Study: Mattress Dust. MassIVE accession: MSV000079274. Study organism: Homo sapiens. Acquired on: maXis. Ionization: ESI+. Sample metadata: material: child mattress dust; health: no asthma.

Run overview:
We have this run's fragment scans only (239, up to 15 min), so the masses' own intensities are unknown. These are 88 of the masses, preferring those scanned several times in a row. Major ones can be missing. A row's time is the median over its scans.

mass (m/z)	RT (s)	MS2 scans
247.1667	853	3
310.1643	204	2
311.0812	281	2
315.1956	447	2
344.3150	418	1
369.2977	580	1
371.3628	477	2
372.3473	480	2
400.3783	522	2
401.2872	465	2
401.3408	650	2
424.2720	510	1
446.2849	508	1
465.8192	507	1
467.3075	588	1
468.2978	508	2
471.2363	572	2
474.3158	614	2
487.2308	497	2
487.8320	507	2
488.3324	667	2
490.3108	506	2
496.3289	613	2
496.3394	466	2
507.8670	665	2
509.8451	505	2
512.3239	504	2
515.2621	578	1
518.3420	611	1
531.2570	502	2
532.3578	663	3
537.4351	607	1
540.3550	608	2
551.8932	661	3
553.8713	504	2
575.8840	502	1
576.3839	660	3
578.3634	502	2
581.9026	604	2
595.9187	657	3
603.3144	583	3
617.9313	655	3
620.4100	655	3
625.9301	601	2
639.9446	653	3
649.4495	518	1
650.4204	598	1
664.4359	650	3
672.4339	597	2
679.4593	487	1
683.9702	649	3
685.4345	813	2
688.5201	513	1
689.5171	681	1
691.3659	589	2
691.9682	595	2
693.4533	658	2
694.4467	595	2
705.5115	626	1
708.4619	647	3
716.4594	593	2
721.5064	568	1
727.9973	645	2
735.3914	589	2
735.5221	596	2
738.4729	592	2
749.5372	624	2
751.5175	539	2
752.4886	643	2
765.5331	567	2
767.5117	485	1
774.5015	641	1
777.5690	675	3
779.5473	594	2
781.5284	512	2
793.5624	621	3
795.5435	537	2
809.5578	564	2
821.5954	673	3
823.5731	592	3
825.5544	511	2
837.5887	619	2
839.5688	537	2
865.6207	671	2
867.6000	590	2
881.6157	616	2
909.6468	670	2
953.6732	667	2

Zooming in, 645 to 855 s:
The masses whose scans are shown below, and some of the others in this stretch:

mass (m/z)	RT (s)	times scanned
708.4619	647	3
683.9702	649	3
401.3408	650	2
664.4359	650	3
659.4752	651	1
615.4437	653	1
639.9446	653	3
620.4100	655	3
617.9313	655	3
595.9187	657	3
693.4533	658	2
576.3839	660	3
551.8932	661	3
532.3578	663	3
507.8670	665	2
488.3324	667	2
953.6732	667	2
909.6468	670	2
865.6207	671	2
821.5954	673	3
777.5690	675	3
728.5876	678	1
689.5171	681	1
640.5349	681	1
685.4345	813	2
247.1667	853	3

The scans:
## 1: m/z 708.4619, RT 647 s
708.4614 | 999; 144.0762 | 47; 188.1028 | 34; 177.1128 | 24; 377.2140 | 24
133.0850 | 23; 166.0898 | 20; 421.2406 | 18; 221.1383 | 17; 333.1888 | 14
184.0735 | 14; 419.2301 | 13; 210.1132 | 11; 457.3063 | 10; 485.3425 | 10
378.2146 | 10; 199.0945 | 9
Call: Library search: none. Tentative formulas, best first: C39H67NO8P+ 0.12.

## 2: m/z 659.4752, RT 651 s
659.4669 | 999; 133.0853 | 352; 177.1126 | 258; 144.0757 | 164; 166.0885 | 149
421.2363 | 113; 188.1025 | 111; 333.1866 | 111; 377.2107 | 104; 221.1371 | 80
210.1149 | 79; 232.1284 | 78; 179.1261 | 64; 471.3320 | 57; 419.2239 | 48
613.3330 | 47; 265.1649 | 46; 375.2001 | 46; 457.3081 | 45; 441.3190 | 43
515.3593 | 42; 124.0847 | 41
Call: Tentatively CCCCCCCCCCCCCCCCCC(=O)OCCOCCOCCOCCOCCOCCOCCOCCO or a related isomer (C34H68O10, [M+Na]+). A better scan would help confirm this. Estimated probability 0.60.
Peaks:
179.1261 C8H19O4+
265.1649 C12H25O6+
375.2001 C16H32NaO8+
377.2107 C16H34NaO8+
419.2239 C18H36NaO9+
421.2363 C18H38NaO9+
441.3190 C23H46NaO6+
457.3081 C23H46NaO7+
471.3320 C24H48NaO7+ (C10H20O3 lost)
515.3593 C26H52NaO8+ (C8H16O2 lost)
659.4669 precursor

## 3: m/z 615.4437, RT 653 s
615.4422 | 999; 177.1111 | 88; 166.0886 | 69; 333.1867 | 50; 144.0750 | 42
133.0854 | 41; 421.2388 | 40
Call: Tentatively CCCCCCCCCCCCCCCCCC(=O)OCCOCCOCCOCCOCCOCCOCCO or a related isomer (C32H64O9, [M+Na]+). Estimated probability 0.59. Class: Fatty Acyls. This ion alone may not settle the call.

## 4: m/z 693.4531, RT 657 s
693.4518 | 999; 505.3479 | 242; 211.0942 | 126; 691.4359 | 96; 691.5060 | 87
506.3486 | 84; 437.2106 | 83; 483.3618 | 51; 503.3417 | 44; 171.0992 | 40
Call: Tentative composition C37H66NaO10+.
Peaks:
171.0992 C7H16NaO3+
437.2106 C21H34NaO8+
483.3618 C26H52NaO6+
693.4518 precursor

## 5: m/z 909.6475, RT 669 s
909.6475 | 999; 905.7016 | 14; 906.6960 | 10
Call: Tentative composition C46H94NaO15+. This ion alone may not settle the call.

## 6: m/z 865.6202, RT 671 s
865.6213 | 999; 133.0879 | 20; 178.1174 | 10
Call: Tentative composition C44H90NaO14+. This ion alone may not settle the call.

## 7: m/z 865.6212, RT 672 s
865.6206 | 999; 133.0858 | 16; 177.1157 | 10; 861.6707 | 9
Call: Tentative composition C44H90NaO14+. This ion alone may not settle the call.

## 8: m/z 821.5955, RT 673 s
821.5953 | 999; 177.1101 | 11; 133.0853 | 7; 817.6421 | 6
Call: Tentative composition C42H86NaO13+. A better scan would help confirm this. Estimated probability 0.71.
Structure candidates for C42H86O13 [M+Na]+, most likely first:
28% CCCCCCCCCCCCCCCCCCOCCOCCOCCOCCOCCOCCOCCOCCOCCOCCOCCOCCO
7% CCCCCCCCCCCCOCC(C)OCC(C)OCC(C)OCC(C)OCC(C)OCC(C)OCCOCCOCCOCCOCCOCCO
65% not listed

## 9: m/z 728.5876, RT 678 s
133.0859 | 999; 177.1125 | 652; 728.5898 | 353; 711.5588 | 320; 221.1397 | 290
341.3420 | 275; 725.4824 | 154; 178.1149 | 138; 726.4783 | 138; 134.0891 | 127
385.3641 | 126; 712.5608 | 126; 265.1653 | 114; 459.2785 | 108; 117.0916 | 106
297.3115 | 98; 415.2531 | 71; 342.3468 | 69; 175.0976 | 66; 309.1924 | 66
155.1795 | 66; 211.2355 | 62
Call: Tentatively CCCCCCCCCCCCCCCCCCOCCOCCOCCOCCOCCOCCOCCOCCOCCOCCO or a related isomer (C38H78O11, [M+NH4]+). Estimated probability 0.52. Class: Organooxygen compounds.
Structure candidates for C38H78O11 [M+NH4]+, most likely first:
38% CCCCCCCCCCCCCCCCCCOCCOCCOCCOCCOCCOCCOCCOCCOCCOCCO
62% not listed
Peaks:
117.0916 C6H13O2+
155.1795 C11H23+
175.0976 C8H15O4+
265.1653 C12H25O6+
297.3115 C20H41O+
309.1924 C14H29O7+
341.3420 C22H45O2+
385.3641 C24H49O3+
415.2531 C18H39O10+
459.2785 C20H43O11+
711.5588 C38H79O11+ (NH3 lost)
728.5898 precursor

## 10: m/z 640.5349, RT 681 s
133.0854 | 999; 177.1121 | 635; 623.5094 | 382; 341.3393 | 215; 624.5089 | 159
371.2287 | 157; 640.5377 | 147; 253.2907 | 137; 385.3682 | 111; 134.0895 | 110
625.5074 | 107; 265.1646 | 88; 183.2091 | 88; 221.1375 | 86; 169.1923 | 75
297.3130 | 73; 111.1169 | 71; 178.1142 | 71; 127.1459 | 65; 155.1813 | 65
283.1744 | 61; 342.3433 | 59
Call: Tentatively CCCCCCCCCCCCCCCCCCOCCOCCOCCOCCOCCOCCOCCOCCO or a related isomer (C34H70O9, [M+NH4]+). Estimated probability 0.52.
Peaks:
111.1169 C8H15+
183.2091 C13H27+
253.2907 C18H37+
265.1646 C12H25O6+
283.1744 C12H27O7+
297.3130 C20H41O+
341.3393 C22H45O2+
371.2287 C16H35O9+
623.5094 C34H71O9+ (NH3 lost)
624.5089 C33H70NO9+ (CH4 lost)
640.5377 precursor

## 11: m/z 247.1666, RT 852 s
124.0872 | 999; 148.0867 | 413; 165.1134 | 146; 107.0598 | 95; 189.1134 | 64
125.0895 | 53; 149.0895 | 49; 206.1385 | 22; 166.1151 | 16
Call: Tentative composition C12H19N6+. Estimated probability 0.74.
Peaks:
107.0598 C6H7N2+ (C6H12N4 lost)
124.0872 C6H10N3+ (C6H9N3 lost)
148.0867 C8H10N3+ (C4H9N3 lost)
165.1134 C8H13N4+ (C4H6N2 lost)
189.1134 C10H13N4+ (C2H6N2 lost)

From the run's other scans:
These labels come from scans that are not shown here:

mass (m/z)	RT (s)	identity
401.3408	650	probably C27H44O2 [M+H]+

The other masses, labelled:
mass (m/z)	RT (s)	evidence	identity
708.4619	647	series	likely an ethoxylated polymer, one of a series 44.026 Da apart in neutral mass
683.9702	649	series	likely an ethoxylated polymer, one of a series 44.026 Da apart in neutral mass
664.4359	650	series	likely an ethoxylated polymer, one of a series 44.026 Da apart in neutral mass
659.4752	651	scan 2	tentatively CCCCCCCCCCCCCCCCCC(=O)OCCOCCOCCOCCOCCOCCOCCOCCO or an isomer, C34H68O10 [M+Na]+, usually a lab contaminant
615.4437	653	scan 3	tentatively CCCCCCCCCCCCCCCCCC(=O)OCCOCCOCCOCCOCCOCCOCCO or an isomer, C32H64O9 [M+Na]+, usually a lab contaminant
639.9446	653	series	likely an ethoxylated polymer, one of a series 44.026 Da apart in neutral mass
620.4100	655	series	likely an ethoxylated polymer, one of a series 44.026 Da apart in neutral mass
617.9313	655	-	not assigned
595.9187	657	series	likely an ethoxylated polymer, one of a series 44.026 Da apart in neutral mass
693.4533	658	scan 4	tentatively C37H66NaO10+
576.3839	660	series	likely an ethoxylated polymer, one of a series 44.026 Da apart in neutral mass
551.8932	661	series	likely an ethoxylated polymer, one of a series 44.026 Da apart in neutral mass
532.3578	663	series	likely an ethoxylated polymer, one of a series 44.026 Da apart in neutral mass
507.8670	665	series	likely an ethoxylated polymer, one of a series 44.026 Da apart in neutral mass
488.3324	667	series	likely an ethoxylated polymer, one of a series 44.026 Da apart in neutral mass
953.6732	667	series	likely an ethoxylated polymer, one of a series 44.026 Da apart in neutral mass
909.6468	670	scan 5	tentatively C46H94NaO15+, in a PEG-type series, so probably a contaminant
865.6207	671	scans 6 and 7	tentatively C44H90NaO14+, in a PEG-type series, so probably a contaminant
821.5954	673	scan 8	tentatively C42H86NaO13+, in a PEG-type series, so probably a contaminant
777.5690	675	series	likely an ethoxylated polymer, one of a series 44.026 Da apart in neutral mass
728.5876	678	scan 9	tentatively CCCCCCCCCCCCCCCCCCOCCOCCOCCOCCOCCOCCOCCOCCOCCOCCO or an isomer, C38H78O11 [M+NH4]+, usually a lab contaminant
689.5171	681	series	likely an ethoxylated polymer, one of a series 44.026 Da apart in neutral mass
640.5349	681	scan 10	tentatively CCCCCCCCCCCCCCCCCCOCCOCCOCCOCCOCCOCCOCCOCCO or an isomer, C34H70O9 [M+NH4]+, usually a lab contaminant
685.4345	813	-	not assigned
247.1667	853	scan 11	tentatively C12H19N6+